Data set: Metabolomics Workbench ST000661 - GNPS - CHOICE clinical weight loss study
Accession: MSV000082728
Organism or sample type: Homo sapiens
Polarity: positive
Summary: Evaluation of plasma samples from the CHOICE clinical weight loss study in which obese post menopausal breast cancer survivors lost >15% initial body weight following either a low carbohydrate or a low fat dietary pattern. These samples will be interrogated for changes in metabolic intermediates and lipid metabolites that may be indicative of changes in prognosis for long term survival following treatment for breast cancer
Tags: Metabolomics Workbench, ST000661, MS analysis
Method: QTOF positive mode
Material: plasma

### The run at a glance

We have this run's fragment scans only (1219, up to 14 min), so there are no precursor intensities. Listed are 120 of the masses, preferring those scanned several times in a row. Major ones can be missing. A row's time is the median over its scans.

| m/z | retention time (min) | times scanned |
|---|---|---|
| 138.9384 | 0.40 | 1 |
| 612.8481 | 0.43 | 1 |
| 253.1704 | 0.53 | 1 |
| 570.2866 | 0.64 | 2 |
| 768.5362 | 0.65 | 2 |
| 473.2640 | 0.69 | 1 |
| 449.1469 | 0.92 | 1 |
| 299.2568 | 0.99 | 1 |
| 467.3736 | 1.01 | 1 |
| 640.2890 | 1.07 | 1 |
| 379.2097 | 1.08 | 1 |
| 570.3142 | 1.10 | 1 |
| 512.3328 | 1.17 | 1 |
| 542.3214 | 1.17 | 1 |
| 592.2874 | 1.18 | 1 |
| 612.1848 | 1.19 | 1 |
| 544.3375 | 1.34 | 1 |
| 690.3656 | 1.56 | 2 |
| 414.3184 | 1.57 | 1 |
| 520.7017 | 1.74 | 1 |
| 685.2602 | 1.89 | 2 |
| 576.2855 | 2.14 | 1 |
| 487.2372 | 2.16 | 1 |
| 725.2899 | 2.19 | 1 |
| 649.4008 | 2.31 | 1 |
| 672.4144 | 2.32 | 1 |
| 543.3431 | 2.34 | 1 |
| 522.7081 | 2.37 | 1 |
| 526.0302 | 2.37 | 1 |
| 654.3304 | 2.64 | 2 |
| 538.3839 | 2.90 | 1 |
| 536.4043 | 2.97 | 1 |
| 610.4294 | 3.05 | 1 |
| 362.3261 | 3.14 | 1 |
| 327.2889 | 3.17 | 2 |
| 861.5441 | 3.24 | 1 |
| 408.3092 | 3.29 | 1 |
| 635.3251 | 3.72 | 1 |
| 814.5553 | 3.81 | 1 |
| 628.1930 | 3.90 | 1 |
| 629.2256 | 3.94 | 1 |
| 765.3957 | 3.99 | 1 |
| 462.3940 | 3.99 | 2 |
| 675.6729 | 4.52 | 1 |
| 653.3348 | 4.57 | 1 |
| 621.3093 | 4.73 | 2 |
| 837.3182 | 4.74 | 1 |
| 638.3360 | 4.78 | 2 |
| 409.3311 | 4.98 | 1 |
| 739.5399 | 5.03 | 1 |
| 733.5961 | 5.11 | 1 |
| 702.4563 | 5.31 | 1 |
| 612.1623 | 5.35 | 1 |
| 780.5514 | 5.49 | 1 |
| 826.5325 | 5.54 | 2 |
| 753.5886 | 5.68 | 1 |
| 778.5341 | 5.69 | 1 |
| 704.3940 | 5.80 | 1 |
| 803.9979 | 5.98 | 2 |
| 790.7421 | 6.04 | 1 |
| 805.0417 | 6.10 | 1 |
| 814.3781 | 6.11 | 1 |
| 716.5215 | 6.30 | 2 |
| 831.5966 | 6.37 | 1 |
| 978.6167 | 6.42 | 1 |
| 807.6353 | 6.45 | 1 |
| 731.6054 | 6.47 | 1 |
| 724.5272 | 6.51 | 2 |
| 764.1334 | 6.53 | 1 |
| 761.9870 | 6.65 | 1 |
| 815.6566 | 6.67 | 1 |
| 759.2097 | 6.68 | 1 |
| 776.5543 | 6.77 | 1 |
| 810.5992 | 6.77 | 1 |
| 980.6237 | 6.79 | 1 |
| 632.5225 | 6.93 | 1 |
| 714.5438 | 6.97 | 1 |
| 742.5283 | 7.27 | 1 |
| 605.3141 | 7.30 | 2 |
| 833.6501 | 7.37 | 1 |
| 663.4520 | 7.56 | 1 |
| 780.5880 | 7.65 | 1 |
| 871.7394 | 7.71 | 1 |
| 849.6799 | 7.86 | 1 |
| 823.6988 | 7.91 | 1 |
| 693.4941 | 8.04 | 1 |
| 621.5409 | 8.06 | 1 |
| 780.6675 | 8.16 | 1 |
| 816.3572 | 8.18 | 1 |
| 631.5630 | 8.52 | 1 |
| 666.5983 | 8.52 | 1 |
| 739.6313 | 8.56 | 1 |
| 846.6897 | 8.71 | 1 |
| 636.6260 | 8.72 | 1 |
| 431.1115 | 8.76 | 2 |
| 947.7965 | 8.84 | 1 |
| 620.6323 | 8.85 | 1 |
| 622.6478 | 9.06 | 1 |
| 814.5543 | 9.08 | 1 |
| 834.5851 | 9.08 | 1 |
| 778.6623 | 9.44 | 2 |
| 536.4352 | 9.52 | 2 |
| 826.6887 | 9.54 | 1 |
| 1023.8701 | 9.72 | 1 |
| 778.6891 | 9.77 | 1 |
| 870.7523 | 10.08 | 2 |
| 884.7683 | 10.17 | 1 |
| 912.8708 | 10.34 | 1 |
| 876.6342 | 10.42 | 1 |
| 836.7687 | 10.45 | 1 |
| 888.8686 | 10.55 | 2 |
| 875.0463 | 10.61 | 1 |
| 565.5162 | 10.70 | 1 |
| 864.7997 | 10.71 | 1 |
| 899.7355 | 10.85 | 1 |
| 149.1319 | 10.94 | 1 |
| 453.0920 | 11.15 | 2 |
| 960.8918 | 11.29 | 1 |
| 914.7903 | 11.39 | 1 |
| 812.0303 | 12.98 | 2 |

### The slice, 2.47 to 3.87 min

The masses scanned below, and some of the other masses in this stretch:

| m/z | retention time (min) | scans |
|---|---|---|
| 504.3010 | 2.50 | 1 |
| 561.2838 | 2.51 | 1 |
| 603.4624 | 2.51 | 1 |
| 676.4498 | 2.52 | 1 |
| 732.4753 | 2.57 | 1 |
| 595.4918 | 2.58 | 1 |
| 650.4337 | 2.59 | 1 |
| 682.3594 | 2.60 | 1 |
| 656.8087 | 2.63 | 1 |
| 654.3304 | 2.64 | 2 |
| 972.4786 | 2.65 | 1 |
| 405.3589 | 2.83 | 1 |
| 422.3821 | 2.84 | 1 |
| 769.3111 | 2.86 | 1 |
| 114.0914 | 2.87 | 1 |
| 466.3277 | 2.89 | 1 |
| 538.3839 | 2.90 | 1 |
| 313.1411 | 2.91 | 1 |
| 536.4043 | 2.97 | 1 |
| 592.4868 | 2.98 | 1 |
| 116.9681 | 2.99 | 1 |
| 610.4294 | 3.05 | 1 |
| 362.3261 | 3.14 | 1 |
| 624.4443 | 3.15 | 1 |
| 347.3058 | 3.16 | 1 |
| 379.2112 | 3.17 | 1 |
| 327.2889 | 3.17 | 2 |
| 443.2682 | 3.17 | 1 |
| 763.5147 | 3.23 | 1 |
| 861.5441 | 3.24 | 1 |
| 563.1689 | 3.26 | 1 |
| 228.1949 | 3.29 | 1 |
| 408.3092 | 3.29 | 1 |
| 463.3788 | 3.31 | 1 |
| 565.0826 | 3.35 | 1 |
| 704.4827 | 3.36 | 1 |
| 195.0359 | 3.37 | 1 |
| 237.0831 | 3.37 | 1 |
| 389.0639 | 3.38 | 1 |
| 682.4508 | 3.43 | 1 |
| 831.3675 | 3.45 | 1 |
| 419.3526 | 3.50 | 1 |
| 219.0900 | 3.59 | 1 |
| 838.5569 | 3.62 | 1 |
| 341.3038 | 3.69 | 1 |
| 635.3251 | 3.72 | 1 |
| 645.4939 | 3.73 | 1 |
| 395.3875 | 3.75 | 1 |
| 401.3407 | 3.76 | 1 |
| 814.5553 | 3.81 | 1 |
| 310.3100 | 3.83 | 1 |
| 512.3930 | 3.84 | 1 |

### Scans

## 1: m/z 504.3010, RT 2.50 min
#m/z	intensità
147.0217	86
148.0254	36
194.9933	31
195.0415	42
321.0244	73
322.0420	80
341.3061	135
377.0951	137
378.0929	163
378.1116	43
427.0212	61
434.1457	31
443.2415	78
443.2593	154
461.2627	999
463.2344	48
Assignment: A weak lead: LPE 18:0, C23H48NO7P, [M+Na]+.
Peak formulas, by exact mass:
  461.2627 C21H43NaO7P+
  341.3061 C21H41O3+

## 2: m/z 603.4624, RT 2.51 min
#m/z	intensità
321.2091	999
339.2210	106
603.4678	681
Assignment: Ranked ion formulas (unconfirmed): C36H64N2O3P+ 0.08. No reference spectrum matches.

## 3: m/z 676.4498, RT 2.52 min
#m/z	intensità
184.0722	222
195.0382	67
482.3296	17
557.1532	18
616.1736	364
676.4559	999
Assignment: Tentative composition C35H67NO9P+.

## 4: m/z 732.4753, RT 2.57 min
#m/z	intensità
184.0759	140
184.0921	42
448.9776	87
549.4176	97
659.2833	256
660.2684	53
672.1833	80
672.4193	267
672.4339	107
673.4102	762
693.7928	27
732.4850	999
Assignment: A weak lead: PS 32:2, C38H70NO10P, [M+H]+. A better scan would help confirm this.
Peak formulas, by exact mass:
  732.4850 C38H71NO10P+ precursor
  673.4102 C35H62O10P+
  672.4339 C36H65O9P+•
  549.4176 C33H57O6+
  184.0759 C12H10NO+

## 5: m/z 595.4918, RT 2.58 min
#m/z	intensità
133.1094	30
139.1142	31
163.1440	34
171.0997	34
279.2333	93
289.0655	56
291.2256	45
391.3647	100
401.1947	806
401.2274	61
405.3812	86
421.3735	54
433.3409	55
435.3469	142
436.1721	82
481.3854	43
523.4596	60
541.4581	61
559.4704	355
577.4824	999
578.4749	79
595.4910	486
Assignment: Likely formula C36H66O6 ([M+H]+, ion C36H67O6+). A better scan would help confirm this.
Possible structures for C36H66O6 [M+H]+ (probability):
  4% CCCCCCC(O)CC=CCCCCCCC(C(=O)O)C(=CCC(O)CCCCCC)CCCCCCCC(=O)O
  3% CCCCCCC(O)CC=CCCCCCCC(C(=O)O)C(=CCCCCCCCCO)CCCCCCCC(=O)O
  93% not listed
Peak formulas, by exact mass:
  595.4910 C36H67O6+ precursor
  577.4824 C36H65O5+
  559.4704 C36H63O4+
  435.3469 C27H47O4+
  279.2333 C18H31O2+

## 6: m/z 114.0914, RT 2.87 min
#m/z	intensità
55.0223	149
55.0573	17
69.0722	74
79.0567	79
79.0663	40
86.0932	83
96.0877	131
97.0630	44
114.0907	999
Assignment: The ion is C6H12NO+.

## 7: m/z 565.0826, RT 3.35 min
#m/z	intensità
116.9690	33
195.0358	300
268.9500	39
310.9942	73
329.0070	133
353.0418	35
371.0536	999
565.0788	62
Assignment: Ranked ion formulas (unconfirmed): C16H27N2O16P2+ 0.13. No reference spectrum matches.

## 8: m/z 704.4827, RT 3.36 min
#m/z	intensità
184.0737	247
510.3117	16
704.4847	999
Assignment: A weak lead: PS 31:0, C37H72NO10P, [M+H-H2O]+. A better scan would help confirm this.
Peak formulas, by exact mass:
  704.4847 C37H71NO9P+ precursor
  184.0737 C5H15NO4P+

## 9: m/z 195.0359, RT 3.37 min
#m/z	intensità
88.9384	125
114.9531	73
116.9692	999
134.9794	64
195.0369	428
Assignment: Reads as inorganic or metal-containing ion.

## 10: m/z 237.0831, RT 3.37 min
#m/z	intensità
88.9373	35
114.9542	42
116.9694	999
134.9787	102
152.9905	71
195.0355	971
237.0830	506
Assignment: Reads as inorganic or metal-containing ion.

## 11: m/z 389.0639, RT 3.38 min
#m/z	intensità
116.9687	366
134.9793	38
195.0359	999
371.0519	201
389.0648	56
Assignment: Possibly a dimer of the ion at 195.0359. No confident formula. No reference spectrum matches.

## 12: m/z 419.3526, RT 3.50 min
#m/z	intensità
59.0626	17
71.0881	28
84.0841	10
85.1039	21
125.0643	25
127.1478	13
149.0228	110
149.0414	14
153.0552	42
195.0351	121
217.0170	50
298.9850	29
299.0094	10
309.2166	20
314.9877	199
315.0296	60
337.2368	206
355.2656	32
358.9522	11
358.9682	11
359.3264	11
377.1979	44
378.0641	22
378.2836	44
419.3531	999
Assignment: By mass alone: 153.0552 C8H9O3+, 127.1478 C9H19+. No confident formula. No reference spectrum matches.

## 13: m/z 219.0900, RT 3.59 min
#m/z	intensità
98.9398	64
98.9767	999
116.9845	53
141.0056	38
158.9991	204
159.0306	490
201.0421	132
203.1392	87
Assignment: Reads as metal adduct ion.

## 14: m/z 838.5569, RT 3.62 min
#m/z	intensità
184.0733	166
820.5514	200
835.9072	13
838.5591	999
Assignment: Likely formula C46H80NO10P ([M+H]+, ion C46H81NO10P+).
Peak formulas, by exact mass:
  838.5591 C46H81NO10P+ precursor
  820.5514 C46H79NO9P+
  184.0733 C5H15NO4P+

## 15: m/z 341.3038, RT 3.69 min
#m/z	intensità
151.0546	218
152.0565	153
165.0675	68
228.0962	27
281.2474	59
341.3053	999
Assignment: Tentative composition C21H41O3+.

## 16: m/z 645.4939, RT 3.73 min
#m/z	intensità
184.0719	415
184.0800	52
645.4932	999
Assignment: The ion is C35H70N2O6P+. A better scan would help confirm this.

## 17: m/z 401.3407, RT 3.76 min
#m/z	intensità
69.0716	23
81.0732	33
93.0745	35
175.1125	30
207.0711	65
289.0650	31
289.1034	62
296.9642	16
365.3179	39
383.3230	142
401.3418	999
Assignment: Tentative composition C27H45O2+.

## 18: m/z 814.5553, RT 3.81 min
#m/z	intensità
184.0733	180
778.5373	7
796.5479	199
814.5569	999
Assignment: Tentative composition C44H81NO10P+. Class: Glycerophospholipids.
Peak formulas, by exact mass:
  814.5569 C44H81NO10P+ precursor
  796.5479 C44H79NO9P+
  184.0733 C5H15NO4P+

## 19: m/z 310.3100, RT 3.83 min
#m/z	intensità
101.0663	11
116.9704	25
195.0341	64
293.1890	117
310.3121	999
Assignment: Tentative composition C20H40NO+.

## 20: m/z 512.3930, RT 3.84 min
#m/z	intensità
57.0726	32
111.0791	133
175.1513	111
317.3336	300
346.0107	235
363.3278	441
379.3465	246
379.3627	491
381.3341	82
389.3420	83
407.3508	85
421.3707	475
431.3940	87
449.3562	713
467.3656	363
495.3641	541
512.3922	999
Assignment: The ion is C29H54NO6+. A better scan would help confirm this.

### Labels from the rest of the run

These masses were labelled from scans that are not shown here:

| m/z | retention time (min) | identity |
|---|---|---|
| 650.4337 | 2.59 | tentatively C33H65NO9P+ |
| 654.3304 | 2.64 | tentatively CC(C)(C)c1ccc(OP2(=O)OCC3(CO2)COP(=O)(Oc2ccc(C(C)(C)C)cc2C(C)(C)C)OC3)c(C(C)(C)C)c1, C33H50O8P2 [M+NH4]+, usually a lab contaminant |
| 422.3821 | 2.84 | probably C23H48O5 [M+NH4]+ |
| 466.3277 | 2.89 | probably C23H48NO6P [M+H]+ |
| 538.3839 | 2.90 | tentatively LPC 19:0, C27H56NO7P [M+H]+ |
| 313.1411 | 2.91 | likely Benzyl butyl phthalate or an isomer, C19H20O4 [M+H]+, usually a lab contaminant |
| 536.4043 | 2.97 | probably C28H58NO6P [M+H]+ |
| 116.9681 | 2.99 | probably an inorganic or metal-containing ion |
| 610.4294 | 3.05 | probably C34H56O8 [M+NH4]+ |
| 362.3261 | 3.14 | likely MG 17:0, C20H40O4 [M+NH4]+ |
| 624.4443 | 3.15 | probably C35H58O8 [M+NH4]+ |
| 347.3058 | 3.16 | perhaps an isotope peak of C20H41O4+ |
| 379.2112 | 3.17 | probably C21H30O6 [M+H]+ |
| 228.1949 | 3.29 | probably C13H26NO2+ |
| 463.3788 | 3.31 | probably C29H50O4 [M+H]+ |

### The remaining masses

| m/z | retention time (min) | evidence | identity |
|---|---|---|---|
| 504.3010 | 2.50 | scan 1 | tentatively LPE 18:0, C23H48NO7P [M+Na]+ |
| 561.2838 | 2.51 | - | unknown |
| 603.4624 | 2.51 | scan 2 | unknown |
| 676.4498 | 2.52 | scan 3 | tentatively C35H67NO9P+ |
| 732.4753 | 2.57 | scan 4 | tentatively PS 32:2, C38H70NO10P [M+H]+ |
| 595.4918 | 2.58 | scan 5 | probably C36H66O6 [M+H]+ |
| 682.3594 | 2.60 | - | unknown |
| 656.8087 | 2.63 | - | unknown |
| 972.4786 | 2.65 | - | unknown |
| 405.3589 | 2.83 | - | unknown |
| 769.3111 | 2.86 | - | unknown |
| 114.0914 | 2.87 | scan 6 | probably C6H12NO+ |
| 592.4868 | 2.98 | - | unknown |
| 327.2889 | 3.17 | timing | probably [M+H-H2O]+ of the molecule that gives 362.3261 (likely MG 17:0) |
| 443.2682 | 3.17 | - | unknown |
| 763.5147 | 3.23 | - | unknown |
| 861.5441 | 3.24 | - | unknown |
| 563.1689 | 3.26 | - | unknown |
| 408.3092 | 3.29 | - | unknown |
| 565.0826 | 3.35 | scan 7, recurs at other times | unknown (perhaps background, or a peak's tail) |
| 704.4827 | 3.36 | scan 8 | tentatively PS 31:0, C37H72NO10P [M+H-H2O]+ |
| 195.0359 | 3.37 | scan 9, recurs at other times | probably an inorganic or metal-containing ion (perhaps background, or a peak's tail) |
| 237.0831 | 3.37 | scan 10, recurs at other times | probably an inorganic or metal-containing ion (perhaps background, or a peak's tail) |
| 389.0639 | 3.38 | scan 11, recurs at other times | unknown (perhaps background, or a peak's tail) |
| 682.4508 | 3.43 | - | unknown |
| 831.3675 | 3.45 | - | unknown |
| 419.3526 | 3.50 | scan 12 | unknown |
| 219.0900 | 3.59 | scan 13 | probably a metal adduct ion |
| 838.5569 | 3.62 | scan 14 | probably C46H80NO10P [M+H]+ |
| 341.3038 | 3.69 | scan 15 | tentatively C21H41O3+ |
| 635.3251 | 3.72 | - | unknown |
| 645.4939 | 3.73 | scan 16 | probably C35H70N2O6P+ |
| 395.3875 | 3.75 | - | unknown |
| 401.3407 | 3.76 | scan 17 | tentatively C27H45O2+ |
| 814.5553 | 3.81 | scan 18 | tentatively C44H81NO10P+ |
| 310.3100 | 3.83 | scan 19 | tentatively C20H40NO+ |
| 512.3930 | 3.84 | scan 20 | probably C29H54NO6+ |

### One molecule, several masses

- At 3.14 min, 2 masses probably come from one molecule, likely MG 17:0 (C20H40O4): 362.3261 [M+NH4]+ and 327.2889 [M+H-H2O]+.